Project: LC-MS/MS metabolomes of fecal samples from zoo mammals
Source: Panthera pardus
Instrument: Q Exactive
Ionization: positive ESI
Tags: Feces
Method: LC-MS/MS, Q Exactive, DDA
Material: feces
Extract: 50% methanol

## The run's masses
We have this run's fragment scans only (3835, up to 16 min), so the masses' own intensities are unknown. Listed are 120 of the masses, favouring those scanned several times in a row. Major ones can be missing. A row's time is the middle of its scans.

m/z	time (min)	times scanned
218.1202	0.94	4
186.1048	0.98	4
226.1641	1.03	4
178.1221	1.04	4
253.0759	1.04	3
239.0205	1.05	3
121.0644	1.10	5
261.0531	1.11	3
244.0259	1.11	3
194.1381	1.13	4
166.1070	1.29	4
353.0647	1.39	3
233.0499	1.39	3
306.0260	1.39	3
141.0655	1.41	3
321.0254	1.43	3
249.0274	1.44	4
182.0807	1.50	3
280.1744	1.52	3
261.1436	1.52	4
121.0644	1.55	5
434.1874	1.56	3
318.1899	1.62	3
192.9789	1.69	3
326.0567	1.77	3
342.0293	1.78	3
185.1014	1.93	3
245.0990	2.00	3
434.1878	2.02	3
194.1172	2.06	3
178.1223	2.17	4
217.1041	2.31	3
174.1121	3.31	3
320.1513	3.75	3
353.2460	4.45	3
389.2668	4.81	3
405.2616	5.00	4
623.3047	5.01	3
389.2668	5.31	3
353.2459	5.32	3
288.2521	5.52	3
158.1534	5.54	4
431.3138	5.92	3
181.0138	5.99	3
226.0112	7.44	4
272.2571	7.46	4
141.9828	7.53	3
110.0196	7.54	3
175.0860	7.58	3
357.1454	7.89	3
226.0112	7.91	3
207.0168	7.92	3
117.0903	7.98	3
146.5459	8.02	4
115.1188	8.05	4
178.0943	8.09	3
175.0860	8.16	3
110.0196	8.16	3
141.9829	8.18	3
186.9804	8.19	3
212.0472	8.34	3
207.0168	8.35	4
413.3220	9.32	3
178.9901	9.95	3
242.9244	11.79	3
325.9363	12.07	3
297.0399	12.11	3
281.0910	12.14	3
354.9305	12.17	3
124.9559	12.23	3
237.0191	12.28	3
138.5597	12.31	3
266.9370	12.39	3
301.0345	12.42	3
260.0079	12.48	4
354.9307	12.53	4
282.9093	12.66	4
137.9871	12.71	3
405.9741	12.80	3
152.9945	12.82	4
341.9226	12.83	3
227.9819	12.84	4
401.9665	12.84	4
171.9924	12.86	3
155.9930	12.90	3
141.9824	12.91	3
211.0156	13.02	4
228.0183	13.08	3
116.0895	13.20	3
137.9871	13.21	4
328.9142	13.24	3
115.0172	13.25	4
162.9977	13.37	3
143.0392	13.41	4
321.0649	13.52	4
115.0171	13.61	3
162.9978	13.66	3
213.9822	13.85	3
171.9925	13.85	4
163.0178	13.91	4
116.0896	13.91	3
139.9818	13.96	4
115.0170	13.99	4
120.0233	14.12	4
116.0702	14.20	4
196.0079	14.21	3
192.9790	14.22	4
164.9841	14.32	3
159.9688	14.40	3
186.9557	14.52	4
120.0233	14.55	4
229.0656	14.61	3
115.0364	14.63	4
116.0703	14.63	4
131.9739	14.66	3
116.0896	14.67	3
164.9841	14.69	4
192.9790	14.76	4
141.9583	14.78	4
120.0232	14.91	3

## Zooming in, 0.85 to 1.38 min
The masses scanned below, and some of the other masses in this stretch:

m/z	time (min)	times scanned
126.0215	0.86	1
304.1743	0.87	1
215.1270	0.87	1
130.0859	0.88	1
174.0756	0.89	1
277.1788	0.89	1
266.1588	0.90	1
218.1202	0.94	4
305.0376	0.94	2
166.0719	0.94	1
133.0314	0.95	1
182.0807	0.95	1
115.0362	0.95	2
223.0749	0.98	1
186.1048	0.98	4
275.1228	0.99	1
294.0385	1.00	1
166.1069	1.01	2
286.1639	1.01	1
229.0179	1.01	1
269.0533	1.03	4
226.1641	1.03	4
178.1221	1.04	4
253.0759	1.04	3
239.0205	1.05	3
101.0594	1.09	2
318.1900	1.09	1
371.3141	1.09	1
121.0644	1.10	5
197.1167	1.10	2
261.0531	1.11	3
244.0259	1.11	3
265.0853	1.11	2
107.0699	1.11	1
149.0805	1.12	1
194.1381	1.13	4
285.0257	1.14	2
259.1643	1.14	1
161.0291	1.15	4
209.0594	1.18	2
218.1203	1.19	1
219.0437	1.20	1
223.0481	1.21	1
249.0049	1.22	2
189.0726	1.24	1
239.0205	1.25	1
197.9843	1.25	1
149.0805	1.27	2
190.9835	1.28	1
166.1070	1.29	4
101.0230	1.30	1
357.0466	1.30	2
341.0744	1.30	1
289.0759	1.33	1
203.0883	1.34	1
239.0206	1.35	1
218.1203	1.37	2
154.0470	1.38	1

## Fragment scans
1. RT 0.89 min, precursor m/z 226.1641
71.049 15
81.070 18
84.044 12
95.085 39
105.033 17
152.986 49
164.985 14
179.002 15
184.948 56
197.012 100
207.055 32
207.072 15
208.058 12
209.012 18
Low-mass fragments fit 95.085 C7H11+, 81.070 C6H9+. Formula: undetermined. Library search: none.

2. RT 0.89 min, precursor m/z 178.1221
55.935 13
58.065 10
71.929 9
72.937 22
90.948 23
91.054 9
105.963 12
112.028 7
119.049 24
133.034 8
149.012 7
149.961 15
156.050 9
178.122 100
Best ion formula, uncertain: C11H16NO+.

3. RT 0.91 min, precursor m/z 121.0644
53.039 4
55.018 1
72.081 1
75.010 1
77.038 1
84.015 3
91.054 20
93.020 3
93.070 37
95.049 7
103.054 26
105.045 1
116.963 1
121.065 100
Ion formula C8H9O+; adduct and structure open.
Peak assignments: 121.065 precursor | 103.054 C8H7+ | 95.049 C6H7O+ | 93.070 C7H9+ | 91.054 C7H7+ | 53.039 C4H5+

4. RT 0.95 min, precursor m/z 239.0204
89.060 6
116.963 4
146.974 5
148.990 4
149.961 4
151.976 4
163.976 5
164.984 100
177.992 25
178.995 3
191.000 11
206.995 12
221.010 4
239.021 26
Reads as iron adduct ion (FeC6H15O6+).

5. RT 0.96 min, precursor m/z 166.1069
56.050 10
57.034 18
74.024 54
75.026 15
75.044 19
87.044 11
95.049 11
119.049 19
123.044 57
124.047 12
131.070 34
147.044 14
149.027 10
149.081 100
Ion formula C6H16NO4+; adduct and structure open.
Peak assignments: 149.081 C6H13O4+ | 131.070 C6H11O3+ | 95.049 C6H7O+ | 87.044 C4H7O2+ | 75.044 C3H7O2+ | 57.034 C3H5O+

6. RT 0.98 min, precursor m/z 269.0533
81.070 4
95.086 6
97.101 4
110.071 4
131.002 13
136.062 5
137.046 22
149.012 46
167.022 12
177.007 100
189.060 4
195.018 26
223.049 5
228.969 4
Reads as metal adduct ion. This scan alone may not settle the call.

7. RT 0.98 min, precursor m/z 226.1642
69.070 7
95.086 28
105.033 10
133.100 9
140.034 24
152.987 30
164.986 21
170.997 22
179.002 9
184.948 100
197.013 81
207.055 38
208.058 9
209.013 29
Low-mass fragments fit 95.086 C7H11+, 69.070 C5H9+. Formula: undetermined. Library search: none.

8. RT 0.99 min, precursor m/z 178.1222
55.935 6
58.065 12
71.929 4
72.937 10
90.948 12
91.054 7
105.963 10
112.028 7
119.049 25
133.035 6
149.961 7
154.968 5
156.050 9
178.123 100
Ion C11H16NO+, likely [M+H]+ of C11H15NO; structure open.

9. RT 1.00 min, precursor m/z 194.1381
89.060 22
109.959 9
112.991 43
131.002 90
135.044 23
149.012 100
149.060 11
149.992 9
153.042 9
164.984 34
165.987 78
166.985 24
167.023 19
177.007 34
Best ion formula, uncertain: C8H20NO4+. This scan alone may not settle the call. Much of the strong signal is not assigned to this ion.

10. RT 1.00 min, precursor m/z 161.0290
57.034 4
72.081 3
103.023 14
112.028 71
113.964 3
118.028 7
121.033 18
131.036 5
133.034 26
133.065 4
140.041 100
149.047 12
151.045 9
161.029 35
Reads as magnesium adduct ion (MgC5H8NO2Na+).

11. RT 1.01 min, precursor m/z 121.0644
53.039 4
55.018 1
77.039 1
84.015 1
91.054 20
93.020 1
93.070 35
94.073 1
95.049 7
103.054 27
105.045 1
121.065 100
Ion formula C8H9O+; adduct and structure open.
Peak assignments: 121.065 precursor | 103.054 C8H7+ | 95.049 C6H7O+ | 93.070 C7H9+ | 91.054 C7H7+ | 53.039 C4H5+

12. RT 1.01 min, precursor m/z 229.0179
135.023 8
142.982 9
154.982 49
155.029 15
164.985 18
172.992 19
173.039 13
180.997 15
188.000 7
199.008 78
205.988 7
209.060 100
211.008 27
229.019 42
Losses from the precursor: H2O to 211.008, CH2O to 199.008. Formula: undetermined. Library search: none.

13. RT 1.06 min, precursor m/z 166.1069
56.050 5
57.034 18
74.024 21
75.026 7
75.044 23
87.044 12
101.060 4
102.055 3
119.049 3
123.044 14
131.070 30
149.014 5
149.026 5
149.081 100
Ion formula C6H16NO4+; adduct and structure open.
Peak assignments: 149.081 C6H13O4+ | 131.070 C6H11O3+ | 87.044 C4H7O2+ | 75.044 C3H7O2+ | 57.034 C3H5O+

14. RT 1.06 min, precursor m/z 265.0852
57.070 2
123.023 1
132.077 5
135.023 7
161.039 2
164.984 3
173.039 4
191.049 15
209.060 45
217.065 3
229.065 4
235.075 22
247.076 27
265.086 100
Precursor ion composition C17H13O3+; no structure assigned.
Peak assignments: 265.086 precursor | 247.076 C17H11O2+ | 235.075 C16H11O2+ | 229.065 C17H9O+ | 217.065 C16H9O+ | 209.060 C14H9O2+

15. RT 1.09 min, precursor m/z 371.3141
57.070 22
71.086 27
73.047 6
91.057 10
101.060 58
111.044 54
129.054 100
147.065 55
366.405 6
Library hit: Di(2-ethylhexyl) adipate; C22H42O4; [M+H]+; CCCCC(CC)COC(=O)CCCCC(=O)OCC(CC)CCCC.
Peak assignments: 147.065 C6H11O4+ | 129.054 C6H9O3+ | 111.044 C6H7O2+ | 101.060 C5H9O2+ | 71.086 C5H11+ | 57.070 C4H9+ (*CCCC)

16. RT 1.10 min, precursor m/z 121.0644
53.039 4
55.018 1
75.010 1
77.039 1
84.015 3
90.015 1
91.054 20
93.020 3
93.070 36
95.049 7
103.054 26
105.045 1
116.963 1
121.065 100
Ion formula C8H9O+; adduct and structure open. Likely class: Benzene and substituted derivatives.
Peak assignments: 121.065 precursor | 103.054 C8H7+ | 95.049 C6H7O+ | 93.070 C7H9+ | 91.054 C7H7+ | 53.039 C4H5+

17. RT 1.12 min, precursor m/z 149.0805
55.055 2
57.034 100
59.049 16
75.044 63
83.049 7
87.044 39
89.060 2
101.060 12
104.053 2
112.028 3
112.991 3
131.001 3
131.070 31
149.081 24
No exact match. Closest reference: Ethylene glycol diglycidyl ether, C(COCC1CO1)OCC1CO1 ([M+H]+ 175.0965), shifted by -26.0157 (-C2H2). Formula C6H12O4, [M+H]+. Treat the relationship as a lead only.
Peak assignments: 149.081 precursor | 131.070 C6H11O3+ | 101.060 C5H9O2+ | 89.060 C4H9O2+ | 87.044 C4H7O2+ | 83.049 C5H7O+ | 75.044 C3H7O2+ | 59.049 C3H7O+ | 57.034 C3H5O+ | 55.055 C4H7+

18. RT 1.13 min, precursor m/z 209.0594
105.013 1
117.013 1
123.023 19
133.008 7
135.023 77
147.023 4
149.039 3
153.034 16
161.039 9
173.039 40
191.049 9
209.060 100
Formula only (level 4): ion C14H9O2+; adduct uncertain.

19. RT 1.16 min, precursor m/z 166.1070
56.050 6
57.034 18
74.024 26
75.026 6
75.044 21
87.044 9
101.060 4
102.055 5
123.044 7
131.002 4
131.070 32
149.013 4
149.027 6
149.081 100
Ion formula C6H16NO4+; adduct and structure open.
Peak assignments: 149.081 C6H13O4+ | 131.070 C6H11O3+ | 101.060 C5H9O2+ | 87.044 C4H7O2+ | 75.044 C3H7O2+ | 57.034 C3H5O+

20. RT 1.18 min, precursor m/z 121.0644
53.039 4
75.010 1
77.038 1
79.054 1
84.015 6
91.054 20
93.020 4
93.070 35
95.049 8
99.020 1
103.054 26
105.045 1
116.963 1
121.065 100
Ion formula C8H9O+; adduct and structure open.
Peak assignments: 121.065 precursor | 103.054 C8H7+ | 95.049 C6H7O+ | 93.070 C7H9+ | 91.054 C7H7+ | 53.039 C4H5+

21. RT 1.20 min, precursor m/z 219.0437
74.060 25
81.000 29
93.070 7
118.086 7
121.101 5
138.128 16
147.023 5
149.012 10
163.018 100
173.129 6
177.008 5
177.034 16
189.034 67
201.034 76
Losses from the precursor: H2O to 201.034, CH2O to 189.034, C2H2O to 177.034. Low-mass fragments fit 93.070 C7H9+, 74.060 C3H8NO+. Formula: undetermined. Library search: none.

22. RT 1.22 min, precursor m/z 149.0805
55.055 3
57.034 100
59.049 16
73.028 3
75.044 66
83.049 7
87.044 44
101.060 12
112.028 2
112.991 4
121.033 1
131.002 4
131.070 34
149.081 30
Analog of Ethylene glycol diglycidyl ether (C(COCC1CO1)OCC1CO1); mass difference -26.0157, -C2H2. So [M+H]+ of C6H12O4. Likely change: C2H2 fewer. The scaffold is a hypothesis.
Peak assignments: 149.081 precursor | 131.070 C6H11O3+ | 101.060 C5H9O2+ | 87.044 C4H7O2+ | 83.049 C5H7O+ | 75.044 C3H7O2+ | 73.028 C3H5O2+ | 59.049 C3H7O+ | 57.034 C3H5O+ | 55.055 C4H7+

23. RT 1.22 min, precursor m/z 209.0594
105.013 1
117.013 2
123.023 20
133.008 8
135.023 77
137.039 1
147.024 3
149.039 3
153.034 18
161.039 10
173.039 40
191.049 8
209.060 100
The ion is best explained as C14H9O2+.

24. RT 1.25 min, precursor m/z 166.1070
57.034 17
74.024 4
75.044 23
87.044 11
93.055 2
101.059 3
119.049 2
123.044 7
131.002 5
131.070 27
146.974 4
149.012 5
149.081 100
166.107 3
Ion formula C6H16NO4+; adduct and structure open.
Peak assignments: 166.107 precursor | 149.081 C6H13O4+ | 131.070 C6H11O3+ | 87.044 C4H7O2+ | 75.044 C3H7O2+ | 57.034 C3H5O+

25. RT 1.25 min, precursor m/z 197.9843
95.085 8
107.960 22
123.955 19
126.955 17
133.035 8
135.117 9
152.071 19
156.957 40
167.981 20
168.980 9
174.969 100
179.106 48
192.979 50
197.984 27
Formula: undetermined. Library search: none.

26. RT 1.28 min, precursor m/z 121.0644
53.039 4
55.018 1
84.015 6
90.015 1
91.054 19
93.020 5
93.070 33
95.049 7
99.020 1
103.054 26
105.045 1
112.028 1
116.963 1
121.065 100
Ion formula C8H9O+; adduct and structure open.
Peak assignments: 121.065 precursor | 103.054 C8H7+ | 95.049 C6H7O+ | 93.070 C7H9+ | 91.054 C7H7+ | 53.039 C4H5+

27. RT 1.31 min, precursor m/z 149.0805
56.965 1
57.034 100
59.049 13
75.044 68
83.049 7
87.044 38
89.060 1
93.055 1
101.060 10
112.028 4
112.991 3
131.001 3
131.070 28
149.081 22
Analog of Ethylene glycol diglycidyl ether (C(COCC1CO1)OCC1CO1); mass difference -26.0157, -C2H2. Likely C6H12O4, observed as [M+H]+. Suggests C2H2 fewer. The link is tentative.
Peak assignments: 149.081 precursor | 131.070 C6H11O3+ | 101.060 C5H9O2+ | 93.055 C3H9O3+ | 89.060 C4H9O2+ | 87.044 C4H7O2+ | 83.049 C5H7O+ | 75.044 C3H7O2+ | 59.049 C3H7O+ | 57.034 C3H5O+

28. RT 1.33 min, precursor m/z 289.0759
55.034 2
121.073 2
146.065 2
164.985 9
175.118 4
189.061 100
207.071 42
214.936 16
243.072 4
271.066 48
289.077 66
Losses from the precursor: H2O to 271.066. Ranked ion formulas (unconfirmed): C12H18ClN2O2S+, score 0.53; C11H18N2O3PS+, score 0.08. Top candidate: [M+H]+ of C12H17ClN2O2S. Under C12H18ClN2O2S+: peaks explained: 271.066 C12H16ClN2OS+, 243.072 C11H16ClN2S+, 207.071 C8H16ClN2S+. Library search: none.

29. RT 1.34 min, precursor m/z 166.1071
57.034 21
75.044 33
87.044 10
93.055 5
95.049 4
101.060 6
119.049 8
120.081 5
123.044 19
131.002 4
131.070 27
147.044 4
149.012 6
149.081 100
Ion formula C6H16NO4+; adduct and structure open.
Peak assignments: 149.081 C6H13O4+ | 131.070 C6H11O3+ | 101.060 C5H9O2+ | 93.055 C3H9O3+ | 87.044 C4H7O2+ | 75.044 C3H7O2+ | 57.034 C3H5O+

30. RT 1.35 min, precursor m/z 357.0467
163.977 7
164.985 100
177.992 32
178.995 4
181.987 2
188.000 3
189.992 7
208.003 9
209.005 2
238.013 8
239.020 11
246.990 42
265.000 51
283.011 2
Ranked ion formulas (unconfirmed): C13H14N2O8P+, score 0.85. Top candidate: [M+H]+ of C13H13N2O8P. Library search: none.

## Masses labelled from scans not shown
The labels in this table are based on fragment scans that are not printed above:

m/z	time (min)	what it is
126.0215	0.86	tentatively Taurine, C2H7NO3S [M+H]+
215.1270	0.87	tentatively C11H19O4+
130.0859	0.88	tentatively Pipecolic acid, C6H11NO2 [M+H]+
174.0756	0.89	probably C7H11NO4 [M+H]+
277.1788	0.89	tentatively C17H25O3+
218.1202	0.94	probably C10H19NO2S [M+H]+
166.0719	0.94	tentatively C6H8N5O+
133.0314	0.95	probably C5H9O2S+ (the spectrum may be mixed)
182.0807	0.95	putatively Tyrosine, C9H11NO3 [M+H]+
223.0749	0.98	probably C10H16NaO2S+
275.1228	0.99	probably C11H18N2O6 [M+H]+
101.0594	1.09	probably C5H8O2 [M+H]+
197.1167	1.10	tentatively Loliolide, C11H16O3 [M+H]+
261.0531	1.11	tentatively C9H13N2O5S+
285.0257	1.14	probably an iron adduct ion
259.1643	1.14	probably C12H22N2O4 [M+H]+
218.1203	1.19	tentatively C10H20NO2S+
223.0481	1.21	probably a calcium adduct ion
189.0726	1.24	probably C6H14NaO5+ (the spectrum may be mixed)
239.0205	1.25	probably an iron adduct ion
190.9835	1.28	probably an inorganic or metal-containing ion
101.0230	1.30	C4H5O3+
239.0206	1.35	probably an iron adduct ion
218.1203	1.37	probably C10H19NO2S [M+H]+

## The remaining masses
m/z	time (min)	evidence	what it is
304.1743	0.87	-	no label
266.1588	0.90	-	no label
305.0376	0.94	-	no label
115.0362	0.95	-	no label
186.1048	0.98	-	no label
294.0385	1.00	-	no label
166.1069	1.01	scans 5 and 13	C6H16NO4+
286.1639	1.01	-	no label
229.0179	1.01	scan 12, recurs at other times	no label (perhaps background, or a peak's tail)
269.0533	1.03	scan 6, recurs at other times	probably a metal adduct ion (perhaps background, or a peak's tail)
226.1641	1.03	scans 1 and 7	no label
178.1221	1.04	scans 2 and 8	probably C11H15NO [M+H]+
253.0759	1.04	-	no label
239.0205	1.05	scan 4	probably an iron adduct ion
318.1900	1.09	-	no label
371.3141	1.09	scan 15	putatively Di(2-ethylhexyl) adipate, C22H42O4 [M+H]+, usually a lab contaminant
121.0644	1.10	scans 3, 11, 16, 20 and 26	C8H9O+
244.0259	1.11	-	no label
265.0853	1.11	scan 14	C17H13O3+
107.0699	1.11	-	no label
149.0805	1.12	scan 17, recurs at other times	probably C6H12O4 [M+H]+ (perhaps background, or a peak's tail)
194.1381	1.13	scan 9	tentatively C8H20NO4+ (the spectrum may be mixed)
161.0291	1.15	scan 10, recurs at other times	probably a magnesium adduct ion (perhaps background, or a peak's tail)
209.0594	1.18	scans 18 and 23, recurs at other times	C14H9O2+ (perhaps background, or a peak's tail)
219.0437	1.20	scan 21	no label
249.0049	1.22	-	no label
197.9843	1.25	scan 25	no label
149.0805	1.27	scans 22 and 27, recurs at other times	probably C6H12O4 [M+H]+ (perhaps background, or a peak's tail)
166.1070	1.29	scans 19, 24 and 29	C6H16NO4+
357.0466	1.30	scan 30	no label
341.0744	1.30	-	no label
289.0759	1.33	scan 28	no label
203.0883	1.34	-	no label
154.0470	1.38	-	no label